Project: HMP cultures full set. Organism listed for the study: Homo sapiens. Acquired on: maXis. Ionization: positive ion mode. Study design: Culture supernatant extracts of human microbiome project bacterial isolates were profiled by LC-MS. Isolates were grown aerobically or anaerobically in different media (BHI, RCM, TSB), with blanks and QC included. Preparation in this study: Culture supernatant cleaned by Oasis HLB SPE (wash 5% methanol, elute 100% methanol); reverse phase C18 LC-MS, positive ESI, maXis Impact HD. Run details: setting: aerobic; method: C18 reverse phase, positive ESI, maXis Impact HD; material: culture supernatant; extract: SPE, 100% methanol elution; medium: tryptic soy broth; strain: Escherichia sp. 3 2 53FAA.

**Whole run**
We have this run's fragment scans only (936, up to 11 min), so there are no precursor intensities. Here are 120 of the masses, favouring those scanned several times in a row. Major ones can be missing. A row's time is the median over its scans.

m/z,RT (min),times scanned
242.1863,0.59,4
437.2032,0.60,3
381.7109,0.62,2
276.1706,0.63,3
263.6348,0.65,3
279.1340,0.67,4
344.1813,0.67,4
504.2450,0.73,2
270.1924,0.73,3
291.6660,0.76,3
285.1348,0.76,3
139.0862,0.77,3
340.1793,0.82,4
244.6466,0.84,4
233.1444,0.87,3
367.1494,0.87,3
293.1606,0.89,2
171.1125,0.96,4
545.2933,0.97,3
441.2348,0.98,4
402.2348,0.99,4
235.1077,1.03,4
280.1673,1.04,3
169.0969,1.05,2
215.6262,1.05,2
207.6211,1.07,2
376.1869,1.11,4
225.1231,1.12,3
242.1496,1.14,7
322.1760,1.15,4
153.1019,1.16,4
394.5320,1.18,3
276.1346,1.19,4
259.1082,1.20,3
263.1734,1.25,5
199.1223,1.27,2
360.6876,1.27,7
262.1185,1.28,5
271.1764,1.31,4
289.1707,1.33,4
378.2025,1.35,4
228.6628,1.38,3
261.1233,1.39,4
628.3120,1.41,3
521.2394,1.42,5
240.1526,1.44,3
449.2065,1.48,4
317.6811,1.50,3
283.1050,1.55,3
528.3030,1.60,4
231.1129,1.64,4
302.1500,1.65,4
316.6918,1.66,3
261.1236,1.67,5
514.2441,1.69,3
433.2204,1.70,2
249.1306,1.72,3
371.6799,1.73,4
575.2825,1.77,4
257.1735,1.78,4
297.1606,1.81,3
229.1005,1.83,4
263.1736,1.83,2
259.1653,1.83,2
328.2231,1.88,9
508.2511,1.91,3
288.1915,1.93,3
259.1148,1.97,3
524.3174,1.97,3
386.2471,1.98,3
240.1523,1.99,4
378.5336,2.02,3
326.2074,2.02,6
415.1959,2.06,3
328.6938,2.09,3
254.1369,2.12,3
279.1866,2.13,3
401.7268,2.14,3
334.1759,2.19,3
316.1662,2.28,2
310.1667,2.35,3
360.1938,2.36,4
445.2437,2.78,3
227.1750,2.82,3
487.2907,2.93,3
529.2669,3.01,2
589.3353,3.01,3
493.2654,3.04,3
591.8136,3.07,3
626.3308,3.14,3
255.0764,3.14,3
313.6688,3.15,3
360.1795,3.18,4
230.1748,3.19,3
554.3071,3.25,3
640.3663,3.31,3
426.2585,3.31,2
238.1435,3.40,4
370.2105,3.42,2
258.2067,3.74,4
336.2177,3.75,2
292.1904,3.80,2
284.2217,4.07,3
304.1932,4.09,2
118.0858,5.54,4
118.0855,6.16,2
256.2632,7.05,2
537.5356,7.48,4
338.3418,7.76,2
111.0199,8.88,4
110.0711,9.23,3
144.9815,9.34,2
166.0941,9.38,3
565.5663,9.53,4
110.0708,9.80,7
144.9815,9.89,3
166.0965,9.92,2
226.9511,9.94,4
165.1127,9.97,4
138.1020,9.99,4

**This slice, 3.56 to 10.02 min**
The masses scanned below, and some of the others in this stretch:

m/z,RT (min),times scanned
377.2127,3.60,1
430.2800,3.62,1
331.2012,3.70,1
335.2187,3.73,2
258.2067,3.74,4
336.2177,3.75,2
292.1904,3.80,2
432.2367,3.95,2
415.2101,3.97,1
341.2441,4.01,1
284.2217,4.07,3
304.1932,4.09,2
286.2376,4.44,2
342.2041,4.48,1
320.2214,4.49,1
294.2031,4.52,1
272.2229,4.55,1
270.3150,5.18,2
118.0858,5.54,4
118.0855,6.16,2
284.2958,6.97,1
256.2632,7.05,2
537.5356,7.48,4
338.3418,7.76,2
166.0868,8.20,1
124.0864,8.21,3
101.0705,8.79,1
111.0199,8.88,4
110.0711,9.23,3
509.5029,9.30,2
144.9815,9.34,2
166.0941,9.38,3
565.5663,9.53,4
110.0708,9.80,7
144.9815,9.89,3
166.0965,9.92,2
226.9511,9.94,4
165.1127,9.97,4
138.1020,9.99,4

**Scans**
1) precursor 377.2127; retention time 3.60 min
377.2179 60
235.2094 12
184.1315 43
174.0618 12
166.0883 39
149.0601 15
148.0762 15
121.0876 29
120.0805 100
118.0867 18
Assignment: Fragments with one fitting formula: 118.0867 C5H12NO2+.

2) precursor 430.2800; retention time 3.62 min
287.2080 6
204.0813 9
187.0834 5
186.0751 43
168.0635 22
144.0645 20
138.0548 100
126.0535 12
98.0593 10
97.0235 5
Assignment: The ion is C22H40NO7+. (p = 0.99). Likely class: Organooxygen compounds.
Peak formulas, by exact mass: 204.0813 = C15H10N+; 186.0751 = C8H12NO4+; 144.0645 = C6H10NO3+; 138.0548 = C7H8NO2+; 126.0535 = C6H8NO2+; 98.0593 = C5H8NO+
Candidates for C22H41NO8 [M+H-H2O]+, with the chance of each: CCCCCCCCCCCC(O)CC(=O)OC1C(O)C(CO)OC(O)C1NC(C)=O 9%; not listed 91%

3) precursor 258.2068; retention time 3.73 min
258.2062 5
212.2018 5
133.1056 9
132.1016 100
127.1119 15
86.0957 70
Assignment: Ion C14H28NO3+, likely [M+H]+ of C14H27NO3; structure open. (p = 1.00). Likely class: Carboxylic acids and derivatives.
Peak formulas, by exact mass: 258.2062 = C14H28NO3+ (precursor); 212.2018 = C13H26NO+ (CH2O2 lost); 132.1016 = C6H14NO2+ (C8H14O lost); 127.1119 = C8H15O+ (C6H13NO2 lost); 86.0957 = C5H12N+ (C9H16O3 lost)
Candidates for C14H27NO3 [M+H]+, with the chance of each: Leu-C8:0, CCCCCCCC(=O)NC(CC(C)C)C(=O)O 14%; 3-methyl-2-(octanoylamino)pentanoic acid, CCCCCCCC(=O)NC(C(=O)O)C(C)CC (in silico) 6%; not listed 80%

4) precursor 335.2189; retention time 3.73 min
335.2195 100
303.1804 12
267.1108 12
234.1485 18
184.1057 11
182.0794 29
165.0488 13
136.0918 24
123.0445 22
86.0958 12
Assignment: Fragments with one fitting formula: 123.0445 C7H7O2+, 86.0958 C5H12N+. Often a marker: 86.0958 (leucine or isoleucine immonium); isomers are possible.

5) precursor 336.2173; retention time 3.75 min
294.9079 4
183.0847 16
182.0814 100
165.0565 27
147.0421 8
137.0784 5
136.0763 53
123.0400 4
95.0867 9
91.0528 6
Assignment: [M+H]+ of C19H29NO4; a weak lead is C10:0 N-Acyl Tyrosine, CCCCCCCCCC(=O)NC(Cc1ccc(O)cc1)C(=O)O or something close to it. A better scan would help confirm this. (p = 0.69).
Peak formulas, by exact mass: 182.0814 = C9H12NO3+ (C10H18O lost); 165.0565 = C12H7N+•; 136.0763 = C8H10NO+; 91.0528 = C7H7+
Candidates for C19H29NO4 [M+H]+, with the chance of each: C10:0 N-Acyl Tyrosine, CCCCCCCCCC(=O)NC(Cc1ccc(O)cc1)C(=O)O 39%; not listed 61%

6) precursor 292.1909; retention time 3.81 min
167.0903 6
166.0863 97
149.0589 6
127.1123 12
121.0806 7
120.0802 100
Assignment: [M+H]+ of Phe-C8:0 (C17H25NO3); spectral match. CCCCCCCC(=O)NC(Cc1ccccc1)C(=O)O.
Peak formulas, by exact mass: 166.0863 = C9H12NO2+ from *NC(Cc1ccccc1)C(=O)O; 149.0589 = C9H9O2+ from *C(Cc1ccccc1)C(=O)O; 127.1123 = C8H15O+ from *C(=O)CCCCCCC

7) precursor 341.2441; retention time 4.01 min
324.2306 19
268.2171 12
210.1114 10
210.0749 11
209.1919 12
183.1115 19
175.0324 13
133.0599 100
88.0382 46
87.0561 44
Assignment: Likely the lipid FA 14:1 amide of asparagine (C18H32N2O4, [M+H]+). (p = 0.71).
Peak formulas, by exact mass: 210.1114 = C11H16NO3+ (C7H17NO lost); 183.1115 = C9H15N2O2+ (C9H18O2 lost); 133.0599 = C4H9N2O3+; 88.0382 = C3H6NO2+; 87.0561 = C3H7N2O+

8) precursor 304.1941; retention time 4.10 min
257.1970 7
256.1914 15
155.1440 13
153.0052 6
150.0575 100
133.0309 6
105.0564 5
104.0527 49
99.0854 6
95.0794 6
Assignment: [M+H]+ of C15H29NO3S; a weak lead is 2-(decanoylamino)-4-methylsulfanylbutanoic acid, CCCCCCCCCC(=O)NC(CCSC)C(=O)O or something close to it. (p = 0.69). Likely class: Carboxylic acids and derivatives. A better scan would help confirm this.
Peak formulas, by exact mass: 256.1914 = C14H26NO3+ (CH4S lost); 150.0575 = C5H12NO2S+ (C10H18O lost); 133.0309 = C5H9O2S+ (C10H21NO lost); 104.0527 = C4H10NS+
Candidates for C15H29NO3S [M+H]+, with the chance of each: 2-(decanoylamino)-4-methylsulfanylbutanoic acid, CCCCCCCCCC(=O)NC(CCSC)C(=O)O 39%; not listed 61%

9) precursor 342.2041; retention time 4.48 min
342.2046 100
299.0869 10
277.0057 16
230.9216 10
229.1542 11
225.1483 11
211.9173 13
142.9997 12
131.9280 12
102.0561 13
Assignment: The ion is C19H29NNaO3+. This ion alone may not settle the call.

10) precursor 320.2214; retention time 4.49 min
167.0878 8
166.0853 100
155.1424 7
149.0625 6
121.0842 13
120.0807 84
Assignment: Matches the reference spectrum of Phe-C10:0. Formula C19H29NO3, ion [M+H]+, structure CCCCCCCCCC(=O)NC(Cc1ccccc1)C(=O)O.
Peak formulas, by exact mass: 166.0853 = C9H12NO2+ from *NC(Cc1ccccc1)C(=O)O; 155.1424 = C10H19O+ from *C(=O)CCCCCCCCC

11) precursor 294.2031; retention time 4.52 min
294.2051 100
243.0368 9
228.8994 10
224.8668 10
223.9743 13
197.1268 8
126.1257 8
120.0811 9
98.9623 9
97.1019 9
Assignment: The ion is C15H29NNaO3+. This ion alone may not settle the call.

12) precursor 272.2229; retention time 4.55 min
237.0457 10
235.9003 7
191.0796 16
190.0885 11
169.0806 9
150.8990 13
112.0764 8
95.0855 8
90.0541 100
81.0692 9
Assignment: Ion C15H30NO3+, likely [M+H]+ of C15H29NO3; structure open. (p = 0.94). Likely class: Carboxylic acids and derivatives.
Peak formulas, by exact mass: 112.0764 = C6H10NO+ (C9H20O2 lost); 95.0855 = C7H11+ (C8H19NO3 lost); 90.0541 = C3H8NO2+ (C12H22O lost); 81.0692 = C6H9+ (C9H21NO3 lost)
Candidates for C15H29NO3 [M+H]+, with the chance of each: 2-(dodecanoylamino)propanoic acid, CCCCCCCCCCCC(=O)NC(C)C(=O)O 12%; N-Dodecanoyl-N-methylglycine, CCCCCCCCCCCC(=O)N(C)CC(=O)O 7%; not listed 81%

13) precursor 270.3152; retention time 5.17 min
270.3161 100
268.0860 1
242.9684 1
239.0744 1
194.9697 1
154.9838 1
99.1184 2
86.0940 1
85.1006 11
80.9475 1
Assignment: The ion is C18H40N+. (p = 0.99). Likely class: Organonitrogen compounds.
Peak formulas, by exact mass: 270.3161 = C18H40N+ (precursor); 85.1006 = C6H13+ (C12H27N lost)

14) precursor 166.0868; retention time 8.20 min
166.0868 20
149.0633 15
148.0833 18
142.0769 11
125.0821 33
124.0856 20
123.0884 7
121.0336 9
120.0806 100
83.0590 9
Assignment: Ion C9H12NO2+, likely [M+H]+ of C9H11NO2; structure open. (p = 0.99).
Candidates for C9H11NO2 [M+H]+, with the chance of each: Phenylalanine, NC(Cc1ccccc1)C(=O)O 37%; not listed 63%

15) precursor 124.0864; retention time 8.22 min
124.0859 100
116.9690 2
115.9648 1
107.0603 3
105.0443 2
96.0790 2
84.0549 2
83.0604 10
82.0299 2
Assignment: The ion is C6H10N3+. (p = 1.00).
Peak formulas, by exact mass: 124.0859 = C6H10N3+ (precursor); 107.0603 = C6H7N2+ (NH3 lost); 84.0549 = C3H6N3+ (C3H4 lost); 83.0604 = C4H7N2+ (C2H3N lost)

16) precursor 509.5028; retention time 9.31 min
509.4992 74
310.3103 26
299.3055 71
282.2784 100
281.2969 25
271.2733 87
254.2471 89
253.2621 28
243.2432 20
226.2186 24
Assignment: Ion C32H65N2O2+, likely [M+H]+ of C32H64N2O2; structure open. (p = 0.93). Likely class: Fatty Acyls.
Peak formulas, by exact mass: 509.4992 = C32H65N2O2+ (precursor); 310.3103 = C20H40NO+ (C12H25NO lost); 299.3055 = C18H39N2O+; 282.2784 = C18H36NO+; 271.2733 = C16H35N2O+; 254.2471 = C16H32NO+; 253.2621 = C16H33N2+; 243.2432 = C14H31N2O+
Candidates for C32H64N2O2 [M+H]+, with the chance of each: N-[2-(tetradecanoylamino)ethyl]hexadecanamide, CCCCCCCCCCCCCCCC(=O)NCCNC(=O)CCCCCCCCCCCCC 50%; not listed 50%

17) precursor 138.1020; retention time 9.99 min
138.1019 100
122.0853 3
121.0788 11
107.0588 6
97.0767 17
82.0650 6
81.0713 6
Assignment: The ion is C7H12N3+. (p = 0.99).
Peak formulas, by exact mass: 138.1019 = C7H12N3+ (precursor); 107.0588 = C6H7N2+ (CH5N lost); 97.0767 = C5H9N2+ (C2H3N lost); 82.0650 = C5H8N+ (C2H4N2 lost)

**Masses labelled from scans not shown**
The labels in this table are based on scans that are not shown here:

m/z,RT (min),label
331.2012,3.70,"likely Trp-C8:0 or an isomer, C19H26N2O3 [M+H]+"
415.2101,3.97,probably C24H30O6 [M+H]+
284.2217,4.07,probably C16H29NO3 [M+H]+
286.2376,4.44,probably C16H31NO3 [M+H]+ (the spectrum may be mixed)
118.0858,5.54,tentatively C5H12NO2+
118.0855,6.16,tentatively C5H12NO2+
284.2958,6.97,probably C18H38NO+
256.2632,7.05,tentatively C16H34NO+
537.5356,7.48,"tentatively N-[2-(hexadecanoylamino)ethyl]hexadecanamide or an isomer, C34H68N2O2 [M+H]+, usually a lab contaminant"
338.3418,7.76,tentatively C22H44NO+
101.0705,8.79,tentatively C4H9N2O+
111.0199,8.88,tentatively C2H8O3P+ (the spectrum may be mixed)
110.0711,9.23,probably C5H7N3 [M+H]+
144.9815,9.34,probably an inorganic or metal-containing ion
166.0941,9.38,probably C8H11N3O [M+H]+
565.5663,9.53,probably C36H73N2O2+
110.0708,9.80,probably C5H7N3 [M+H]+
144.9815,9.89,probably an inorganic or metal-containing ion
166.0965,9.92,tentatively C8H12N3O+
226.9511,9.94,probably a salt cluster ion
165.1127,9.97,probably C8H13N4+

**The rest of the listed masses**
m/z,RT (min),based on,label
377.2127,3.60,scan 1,not assigned
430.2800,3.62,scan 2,C22H40NO7+
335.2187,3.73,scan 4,not assigned
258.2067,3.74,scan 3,probably C14H27NO3 [M+H]+
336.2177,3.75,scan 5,"tentatively C10:0 N-Acyl Tyrosine or an isomer, C19H29NO4 [M+H]+"
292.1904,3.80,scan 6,"putatively Phe-C8:0, C17H25NO3 [M+H]+"
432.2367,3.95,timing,probably [M+NH4]+ of the molecule that gives 415.2101 (C24H30O6)
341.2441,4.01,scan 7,"likely FA 14:1 amide of asparagine, C18H32N2O4 [M+H]+"
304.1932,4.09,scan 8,"tentatively 2-(decanoylamino)-4-methylsulfanylbutanoic acid or an isomer, C15H29NO3S [M+H]+"
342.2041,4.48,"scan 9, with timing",probably [M+Na]+ of the molecule that gives 320.2214 (putatively Phe-C10:0)
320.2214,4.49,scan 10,"putatively Phe-C10:0, C19H29NO3 [M+H]+"
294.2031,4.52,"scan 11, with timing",probably [M+Na]+ of the molecule that gives 272.2229 (C15H29NO3)
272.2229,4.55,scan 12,probably C15H29NO3 [M+H]+
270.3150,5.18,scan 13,C18H40N+
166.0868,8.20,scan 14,probably C9H11NO2 [M+H]+
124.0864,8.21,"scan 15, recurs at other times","C6H10N3+ (perhaps background, or a peak's tail)"
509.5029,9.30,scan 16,probably C32H64N2O2 [M+H]+
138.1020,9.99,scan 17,C7H12N3+

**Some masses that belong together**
- At 3.97 min, 2 masses probably come from one molecule, C24H30O6: 415.2101 [M+H]+ and 432.2367 [M+NH4]+.
- At 4.49 min, 2 masses probably come from one molecule, putatively Phe-C10:0 (C19H29NO3): 320.2214 [M+H]+ and 342.2041 [M+Na]+.
- At 4.55 min, 2 masses probably come from one molecule, C15H29NO3: 272.2229 [M+H]+ and 294.2031 [M+Na]+.